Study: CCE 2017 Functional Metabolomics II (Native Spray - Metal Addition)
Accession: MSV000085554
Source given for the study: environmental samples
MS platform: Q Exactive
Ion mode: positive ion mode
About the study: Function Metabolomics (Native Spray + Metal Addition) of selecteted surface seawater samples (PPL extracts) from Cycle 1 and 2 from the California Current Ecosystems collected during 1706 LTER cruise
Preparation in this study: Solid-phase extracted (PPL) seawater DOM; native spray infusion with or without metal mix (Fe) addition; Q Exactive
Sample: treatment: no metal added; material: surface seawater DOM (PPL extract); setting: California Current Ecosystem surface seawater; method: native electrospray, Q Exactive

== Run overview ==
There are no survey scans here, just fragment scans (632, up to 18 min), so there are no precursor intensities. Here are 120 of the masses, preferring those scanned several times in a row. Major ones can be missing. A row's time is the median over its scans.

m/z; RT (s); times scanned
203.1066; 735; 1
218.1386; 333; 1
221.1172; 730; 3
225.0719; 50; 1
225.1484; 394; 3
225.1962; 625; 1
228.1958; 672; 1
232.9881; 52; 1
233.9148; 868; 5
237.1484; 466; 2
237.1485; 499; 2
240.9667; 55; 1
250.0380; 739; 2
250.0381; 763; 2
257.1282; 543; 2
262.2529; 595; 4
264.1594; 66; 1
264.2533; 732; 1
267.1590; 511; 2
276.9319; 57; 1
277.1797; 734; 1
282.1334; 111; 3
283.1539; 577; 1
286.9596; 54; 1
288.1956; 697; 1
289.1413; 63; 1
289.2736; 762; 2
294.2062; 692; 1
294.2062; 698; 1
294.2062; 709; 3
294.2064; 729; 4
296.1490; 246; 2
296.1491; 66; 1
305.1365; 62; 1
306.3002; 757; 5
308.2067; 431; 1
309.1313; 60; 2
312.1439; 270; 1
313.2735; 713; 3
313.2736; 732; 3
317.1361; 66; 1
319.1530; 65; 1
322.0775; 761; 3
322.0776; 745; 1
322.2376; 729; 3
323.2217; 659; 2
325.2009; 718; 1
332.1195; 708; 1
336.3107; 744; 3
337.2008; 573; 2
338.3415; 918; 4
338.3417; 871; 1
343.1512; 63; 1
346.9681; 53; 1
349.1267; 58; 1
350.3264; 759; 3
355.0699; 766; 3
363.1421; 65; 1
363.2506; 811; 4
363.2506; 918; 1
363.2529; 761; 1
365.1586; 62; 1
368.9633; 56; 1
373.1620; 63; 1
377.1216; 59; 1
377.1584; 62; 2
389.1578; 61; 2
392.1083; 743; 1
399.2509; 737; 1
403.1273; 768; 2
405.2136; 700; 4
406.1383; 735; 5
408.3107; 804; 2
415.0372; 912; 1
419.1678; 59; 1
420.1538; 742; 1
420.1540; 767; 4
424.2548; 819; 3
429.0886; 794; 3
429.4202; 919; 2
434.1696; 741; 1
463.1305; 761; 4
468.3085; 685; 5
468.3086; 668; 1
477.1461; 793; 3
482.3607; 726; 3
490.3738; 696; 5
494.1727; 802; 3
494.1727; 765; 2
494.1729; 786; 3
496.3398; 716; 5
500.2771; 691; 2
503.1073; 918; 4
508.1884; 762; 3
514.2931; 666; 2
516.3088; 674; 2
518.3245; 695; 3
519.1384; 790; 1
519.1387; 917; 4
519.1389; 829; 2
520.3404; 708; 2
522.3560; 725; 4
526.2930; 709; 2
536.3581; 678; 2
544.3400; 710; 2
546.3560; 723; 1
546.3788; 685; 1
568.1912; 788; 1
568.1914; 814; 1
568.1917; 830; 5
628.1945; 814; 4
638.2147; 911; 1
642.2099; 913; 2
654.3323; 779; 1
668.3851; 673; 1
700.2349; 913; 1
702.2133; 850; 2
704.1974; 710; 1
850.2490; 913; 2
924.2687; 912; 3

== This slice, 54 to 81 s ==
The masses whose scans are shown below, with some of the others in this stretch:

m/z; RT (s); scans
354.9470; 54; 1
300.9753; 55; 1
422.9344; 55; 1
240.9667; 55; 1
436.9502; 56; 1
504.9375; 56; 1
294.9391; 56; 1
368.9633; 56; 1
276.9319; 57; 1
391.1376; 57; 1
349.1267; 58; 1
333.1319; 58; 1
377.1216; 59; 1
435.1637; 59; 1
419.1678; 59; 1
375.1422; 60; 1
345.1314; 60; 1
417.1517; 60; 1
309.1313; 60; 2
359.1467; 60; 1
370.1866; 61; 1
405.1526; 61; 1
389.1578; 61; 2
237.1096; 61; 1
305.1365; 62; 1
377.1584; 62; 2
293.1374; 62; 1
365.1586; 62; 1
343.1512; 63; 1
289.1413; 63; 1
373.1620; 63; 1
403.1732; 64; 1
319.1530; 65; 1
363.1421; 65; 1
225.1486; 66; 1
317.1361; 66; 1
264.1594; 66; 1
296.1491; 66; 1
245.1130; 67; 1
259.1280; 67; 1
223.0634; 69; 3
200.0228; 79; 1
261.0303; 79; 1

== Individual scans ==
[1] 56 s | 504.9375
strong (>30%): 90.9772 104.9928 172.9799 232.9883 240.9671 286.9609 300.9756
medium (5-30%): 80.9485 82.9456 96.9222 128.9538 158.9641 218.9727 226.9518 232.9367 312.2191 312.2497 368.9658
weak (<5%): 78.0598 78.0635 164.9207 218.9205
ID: Reads as inorganic or metal-containing ion. Estimated probability 0.65.

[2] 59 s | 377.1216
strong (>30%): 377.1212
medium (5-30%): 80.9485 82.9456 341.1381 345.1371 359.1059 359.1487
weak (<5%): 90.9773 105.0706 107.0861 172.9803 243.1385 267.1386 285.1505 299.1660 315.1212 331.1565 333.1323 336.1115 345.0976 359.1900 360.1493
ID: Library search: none. Formula: undetermined. Losses from the precursor: CH4O to 345.0976, CO2 to 333.1323. Small ions: 107.0861 C8H11+, 105.0706 C8H9+.

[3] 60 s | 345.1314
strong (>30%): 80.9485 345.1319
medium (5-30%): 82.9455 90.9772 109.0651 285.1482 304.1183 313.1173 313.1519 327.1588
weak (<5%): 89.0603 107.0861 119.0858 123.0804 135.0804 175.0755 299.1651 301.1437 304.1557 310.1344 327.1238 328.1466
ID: Tentative composition C17H22NaO6+.

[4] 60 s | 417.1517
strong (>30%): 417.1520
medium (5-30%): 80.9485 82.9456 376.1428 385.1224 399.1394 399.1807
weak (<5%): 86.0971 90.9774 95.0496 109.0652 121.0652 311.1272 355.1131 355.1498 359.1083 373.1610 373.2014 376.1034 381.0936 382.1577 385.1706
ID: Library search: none. Formula: undetermined. Small ions: 121.0652 C8H9O+, 109.0652 C7H9O+, 95.0496 C6H7O+, 86.0971 C5H12N+.

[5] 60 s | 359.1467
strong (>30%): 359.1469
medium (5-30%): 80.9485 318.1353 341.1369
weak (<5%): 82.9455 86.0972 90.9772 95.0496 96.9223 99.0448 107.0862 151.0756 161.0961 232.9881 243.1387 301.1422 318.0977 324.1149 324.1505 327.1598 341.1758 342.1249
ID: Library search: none. Formula: undetermined. Losses from the precursor: H2O to 341.1369. Small ions: 107.0862 C8H11+, 99.0448 C5H7O2+, 95.0496 C6H7O+, 86.0972 C5H12N+.

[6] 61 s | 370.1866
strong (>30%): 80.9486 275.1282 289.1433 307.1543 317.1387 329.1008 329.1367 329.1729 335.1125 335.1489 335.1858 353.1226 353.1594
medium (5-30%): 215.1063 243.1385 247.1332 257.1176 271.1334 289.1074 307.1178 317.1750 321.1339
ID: Reads as calcium adduct ion (CaC17H32NO5+). Estimated probability 0.62.

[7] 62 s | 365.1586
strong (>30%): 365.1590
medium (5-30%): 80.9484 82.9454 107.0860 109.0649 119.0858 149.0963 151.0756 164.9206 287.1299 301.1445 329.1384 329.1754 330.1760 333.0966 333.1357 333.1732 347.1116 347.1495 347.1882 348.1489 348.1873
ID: Likely formula C19H24O7 ([M+H]+, ion C19H25O7+). This scan alone may not settle the call. Estimated probability 0.75.
Assigned peaks: 107.0860 = C8H11+; 109.0649 = C7H9O+; 119.0858 = C9H11+; 149.0963 = C10H13O+; 151.0756 = C9H11O2+; 287.1299 = C17H19O4+ (loss of C2H6O3); 301.1445 = C18H21O4+ (loss of CH2O2 + H2O); 329.1384 = C19H21O5+ (loss of 2 H2O); 333.1357 = C18H21O6+ (loss of CH4O); 347.1495 = C19H23O6+ (loss of H2O); 365.1590 = C19H25O7+ (precursor)

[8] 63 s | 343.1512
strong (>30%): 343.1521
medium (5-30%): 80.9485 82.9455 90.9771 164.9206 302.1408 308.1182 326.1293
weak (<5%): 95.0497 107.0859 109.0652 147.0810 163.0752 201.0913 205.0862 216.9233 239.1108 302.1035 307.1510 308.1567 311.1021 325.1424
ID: Ion formula C18H24NaO5+; adduct and structure open. Another ion of the same compound would help confirm this.

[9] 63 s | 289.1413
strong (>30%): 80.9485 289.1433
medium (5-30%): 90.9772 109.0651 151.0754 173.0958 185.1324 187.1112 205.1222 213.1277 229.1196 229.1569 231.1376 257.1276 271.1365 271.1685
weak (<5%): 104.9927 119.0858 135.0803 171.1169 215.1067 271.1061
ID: Tentative composition C15H22NaO4+. Estimated probability 0.64.
Assigned peaks: 109.0651 = C7H9O+; 119.0858 = C9H11+; 135.0803 = C9H11O+; 151.0754 = C9H11O2+; 171.1169 = C13H15+; 173.0958 = C12H13O+; 185.1324 = C14H17+; 205.1222 = C13H17O2+ (loss of C2H5NaO2); 213.1277 = C15H17O+; 215.1067 = C14H15O2+; 289.1433 = C15H22NaO4+ (precursor)

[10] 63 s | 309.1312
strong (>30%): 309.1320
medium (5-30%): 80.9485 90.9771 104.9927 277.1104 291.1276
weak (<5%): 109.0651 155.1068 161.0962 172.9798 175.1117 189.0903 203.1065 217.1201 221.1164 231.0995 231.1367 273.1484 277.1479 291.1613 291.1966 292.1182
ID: Ion formula C14H22NaO6+; adduct and structure open. Another ion of the same compound would help confirm this. Estimated probability 0.92.
Assigned peaks: 109.0651 = C7H9O+; 155.1068 = C9H15O2+; 161.0962 = C11H13O+; 175.1117 = C12H15O+; 203.1065 = C13H15O2+; 217.1201 = C12H18NaO2+ (loss of C2H4O4); 221.1164 = C11H18NaO3+ (loss of C3H4O3); 231.0995 = C12H16NaO3+ (loss of C2H6O3); 231.1367 = C13H20NaO2+ (loss of CH2O4); 309.1320 = C14H22NaO6+ (precursor)

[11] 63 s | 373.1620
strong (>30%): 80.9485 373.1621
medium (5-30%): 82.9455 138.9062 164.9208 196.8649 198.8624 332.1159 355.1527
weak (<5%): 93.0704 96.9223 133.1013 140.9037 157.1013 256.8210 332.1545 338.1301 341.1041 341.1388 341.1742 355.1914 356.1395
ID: Tentative composition C19H26NaO6+.

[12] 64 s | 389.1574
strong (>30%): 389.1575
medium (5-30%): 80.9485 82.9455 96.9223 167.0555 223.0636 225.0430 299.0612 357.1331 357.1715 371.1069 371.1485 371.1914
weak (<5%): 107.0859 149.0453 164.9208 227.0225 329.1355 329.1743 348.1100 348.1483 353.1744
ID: Ion formula C19H26NaO7+; adduct and structure open. This scan alone may not settle the call.

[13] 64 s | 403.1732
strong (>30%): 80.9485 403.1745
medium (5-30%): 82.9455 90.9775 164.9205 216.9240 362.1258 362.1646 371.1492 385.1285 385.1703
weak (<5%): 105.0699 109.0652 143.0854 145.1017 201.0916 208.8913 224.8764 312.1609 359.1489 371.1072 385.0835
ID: Tentative composition C20H28NaO7+.

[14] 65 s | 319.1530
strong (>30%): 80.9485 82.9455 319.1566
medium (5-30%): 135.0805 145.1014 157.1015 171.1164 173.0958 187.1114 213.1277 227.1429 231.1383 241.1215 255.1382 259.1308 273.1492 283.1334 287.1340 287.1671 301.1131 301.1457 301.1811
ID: Tentative composition C18H23O5+. Another ion of the same compound would help confirm this.

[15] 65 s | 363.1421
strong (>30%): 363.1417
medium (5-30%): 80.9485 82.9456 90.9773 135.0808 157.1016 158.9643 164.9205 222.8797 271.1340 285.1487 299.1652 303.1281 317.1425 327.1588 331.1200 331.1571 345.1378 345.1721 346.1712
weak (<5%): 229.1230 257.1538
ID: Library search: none. Formula: undetermined. Small ions: 157.1016 C12H13+, 135.0808 C9H11O+.

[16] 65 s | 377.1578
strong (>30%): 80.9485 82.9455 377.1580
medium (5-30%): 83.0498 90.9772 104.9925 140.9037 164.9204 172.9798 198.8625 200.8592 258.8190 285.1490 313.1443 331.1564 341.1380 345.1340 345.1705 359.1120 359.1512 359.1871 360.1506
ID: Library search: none. Formula: undetermined. Small ions: 83.0498 C5H7O+.

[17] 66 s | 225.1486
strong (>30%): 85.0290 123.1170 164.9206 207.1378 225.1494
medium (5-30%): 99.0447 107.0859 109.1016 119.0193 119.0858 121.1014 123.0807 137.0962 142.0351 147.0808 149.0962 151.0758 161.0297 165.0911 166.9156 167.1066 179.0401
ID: Ion formula C13H21O3+; adduct and structure open. Estimated probability 0.97.
Assigned peaks: 85.0290 = C4H5O2+; 99.0447 = C5H7O2+; 107.0859 = C8H11+; 109.1016 = C8H13+; 119.0858 = C9H11+; 121.1014 = C9H13+; 123.0807 = C8H11O+; 123.1170 = C9H15+; 137.0962 = C9H13O+ (loss of C4H8O2); 147.0808 = C10H11O+; 149.0962 = C10H13O+ (loss of C3H8O2); 151.0758 = C9H11O2+ (loss of C4H10O); 165.0911 = C10H13O2+ (loss of C3H8O); 167.1066 = C10H15O2+ (loss of C3H6O); 207.1378 = C13H19O2+ (loss of H2O); 225.1494 = C13H21O3+ (precursor)

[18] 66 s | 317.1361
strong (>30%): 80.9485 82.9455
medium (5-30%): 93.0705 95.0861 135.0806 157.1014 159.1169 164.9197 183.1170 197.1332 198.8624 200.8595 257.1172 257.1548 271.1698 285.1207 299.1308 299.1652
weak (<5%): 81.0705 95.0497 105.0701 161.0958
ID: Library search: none. Formula: undetermined. Small ions: 159.1169 C12H15+, 157.1014 C12H13+, 135.0806 C9H11O+, 95.0861 C7H11+, 93.0705 C7H9+.

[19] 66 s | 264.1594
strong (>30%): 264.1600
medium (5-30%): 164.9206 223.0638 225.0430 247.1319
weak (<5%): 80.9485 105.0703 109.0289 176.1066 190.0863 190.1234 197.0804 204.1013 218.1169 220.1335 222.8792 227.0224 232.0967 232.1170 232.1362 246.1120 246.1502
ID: Tentative composition C15H22NO3+. The call may need more than this one scan.

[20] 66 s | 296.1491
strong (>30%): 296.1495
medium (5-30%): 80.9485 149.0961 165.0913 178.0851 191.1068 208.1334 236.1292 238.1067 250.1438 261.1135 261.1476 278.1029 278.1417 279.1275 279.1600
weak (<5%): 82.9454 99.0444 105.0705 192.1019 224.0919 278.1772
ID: Tentative composition C15H22NO5+. Estimated probability 0.70.
Assigned peaks: 99.0444 = C5H7O2+; 105.0705 = C8H9+; 149.0961 = C10H13O+; 165.0913 = C10H13O2+; 191.1068 = C12H15O2+; 192.1019 = C11H14NO2+; 208.1334 = C12H18NO2+ (loss of C3H4O3); 224.0919 = C11H14NO4+ (loss of C4H8O); 236.1292 = C13H18NO3+ (loss of C2H4O2); 250.1438 = C14H20NO3+ (loss of CH2O2); 261.1135 = C15H17O4+ (loss of H2O + NH3); 296.1495 = C15H22NO5+ (precursor)

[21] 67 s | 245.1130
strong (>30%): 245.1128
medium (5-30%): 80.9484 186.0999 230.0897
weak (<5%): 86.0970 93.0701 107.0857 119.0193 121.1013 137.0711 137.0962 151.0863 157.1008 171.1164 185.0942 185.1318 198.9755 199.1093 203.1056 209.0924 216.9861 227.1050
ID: Tentatively palythine, COC1C(=N)CC(O)(CO)CC1=NCC(=O)O or a related isomer (C10H16N2O5, [M+H]+). Estimated probability 0.56.
Structure candidates for C10H16N2O5 [M+H]+, most likely first: palythine, COC1C(=N)CC(O)(CO)CC1=NCC(=O)O: 0.80; none of these: 0.20
Assigned peaks: 86.0970 = C5H12N+; 93.0701 = C7H9+; 107.0857 = C8H11+; 121.1013 = C9H13+; 137.0711 = C7H9N2O+; 137.0962 = C9H13O+; 151.0863 = C8H11N2O+ (loss of C2H6O4); 199.1093 = C9H15N2O3+ (loss of CH2O2); 209.0924 = C10H13N2O3+ (loss of 2 H2O); 230.0897 = C9H14N2O5+•; 245.1128 = C10H17N2O5+ (precursor)

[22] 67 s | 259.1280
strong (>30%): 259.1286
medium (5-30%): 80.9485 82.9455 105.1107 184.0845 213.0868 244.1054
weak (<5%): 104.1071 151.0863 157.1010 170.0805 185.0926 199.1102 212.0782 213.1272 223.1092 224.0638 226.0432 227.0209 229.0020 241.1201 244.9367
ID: Tentative composition C11H19N2O5+. This scan alone may not settle the call. Estimated probability 0.53.
Structure candidates for C11H18N2O5 [M+H]+, most likely first: aplysiapalythine C, CN=C1CC(O)(CO)CC(NCC(=O)O)=C1OC: 0.13; COC1=C(NC=C(O)CO)CC(O)(CO)CC1=N (in silico): 0.03; none of these: 0.84
Assigned peaks: 104.1071 = C5H14NO+; 151.0863 = C8H11N2O+; 184.0845 = C8H12N2O3+•; 185.0926 = C8H13N2O3+ (loss of C3H6O2); 213.0868 = C9H13N2O4+ (loss of C2H6O); 223.1092 = C11H15N2O3+ (loss of 2 H2O); 241.1201 = C11H17N2O4+ (loss of H2O); 244.1054 = C10H16N2O5+•; 259.1286 = C11H19N2O5+ (precursor)

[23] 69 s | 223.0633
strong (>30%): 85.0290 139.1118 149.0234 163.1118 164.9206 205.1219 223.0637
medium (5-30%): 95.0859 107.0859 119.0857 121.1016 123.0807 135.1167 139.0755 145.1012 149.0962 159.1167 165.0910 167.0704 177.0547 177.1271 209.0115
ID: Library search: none. Formula: undetermined. Small ions: 119.0857 C9H11+, 107.0859 C8H11+, 95.0859 C7H11+, 85.0290 C4H5O2+.

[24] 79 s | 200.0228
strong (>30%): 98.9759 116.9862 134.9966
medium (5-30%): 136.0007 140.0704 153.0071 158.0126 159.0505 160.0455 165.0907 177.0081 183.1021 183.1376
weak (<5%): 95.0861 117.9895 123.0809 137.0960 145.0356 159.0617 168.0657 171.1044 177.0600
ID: Reads as calcium adduct ion (CaC6H10NO4+). Estimated probability 0.93.

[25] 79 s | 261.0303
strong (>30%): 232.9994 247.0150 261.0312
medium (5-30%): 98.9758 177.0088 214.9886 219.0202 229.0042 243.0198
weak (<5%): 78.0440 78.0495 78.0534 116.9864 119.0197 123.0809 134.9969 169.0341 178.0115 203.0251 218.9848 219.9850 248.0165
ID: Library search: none. Ranked ion formulas (unconfirmed): C8H11ClN4O2P+ 0.15. Losses from the precursor: C2H4 to 232.9994, CH4O to 229.0042.

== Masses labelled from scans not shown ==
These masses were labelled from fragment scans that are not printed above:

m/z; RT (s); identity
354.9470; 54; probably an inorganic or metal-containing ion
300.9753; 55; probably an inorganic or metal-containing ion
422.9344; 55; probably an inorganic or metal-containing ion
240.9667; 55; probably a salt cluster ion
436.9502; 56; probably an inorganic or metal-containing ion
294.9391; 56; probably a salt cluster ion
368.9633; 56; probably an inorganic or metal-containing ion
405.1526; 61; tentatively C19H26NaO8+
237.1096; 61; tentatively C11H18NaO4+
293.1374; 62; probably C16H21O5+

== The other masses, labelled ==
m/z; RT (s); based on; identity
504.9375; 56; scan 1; probably an inorganic or metal-containing ion
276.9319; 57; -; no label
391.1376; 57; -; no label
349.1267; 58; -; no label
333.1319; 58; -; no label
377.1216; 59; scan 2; no label
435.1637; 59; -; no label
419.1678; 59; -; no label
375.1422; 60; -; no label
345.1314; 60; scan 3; tentatively C17H22NaO6+
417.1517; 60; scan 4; no label
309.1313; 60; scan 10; probably C14H22NaO6+
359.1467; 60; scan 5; no label
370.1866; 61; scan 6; probably a calcium adduct ion
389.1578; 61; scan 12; probably C19H26NaO7+
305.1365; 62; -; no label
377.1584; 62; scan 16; no label
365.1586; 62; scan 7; probably C19H24O7 [M+H]+
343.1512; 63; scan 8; probably C18H24NaO5+
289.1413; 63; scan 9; tentatively C15H22NaO4+
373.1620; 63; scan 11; tentatively C19H26NaO6+
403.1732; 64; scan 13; tentatively C20H28NaO7+
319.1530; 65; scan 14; tentatively C18H23O5+
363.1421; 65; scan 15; no label
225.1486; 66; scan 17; C13H21O3+
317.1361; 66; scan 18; no label
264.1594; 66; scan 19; tentatively C15H22NO3+
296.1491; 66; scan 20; tentatively C15H22NO5+
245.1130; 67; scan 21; tentatively palythine or an isomer, C10H16N2O5 [M+H]+
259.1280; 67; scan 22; tentatively C11H19N2O5+
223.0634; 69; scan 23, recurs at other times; no label (perhaps background, or a peak's tail)
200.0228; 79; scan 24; probably a calcium adduct ion
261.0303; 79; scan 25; no label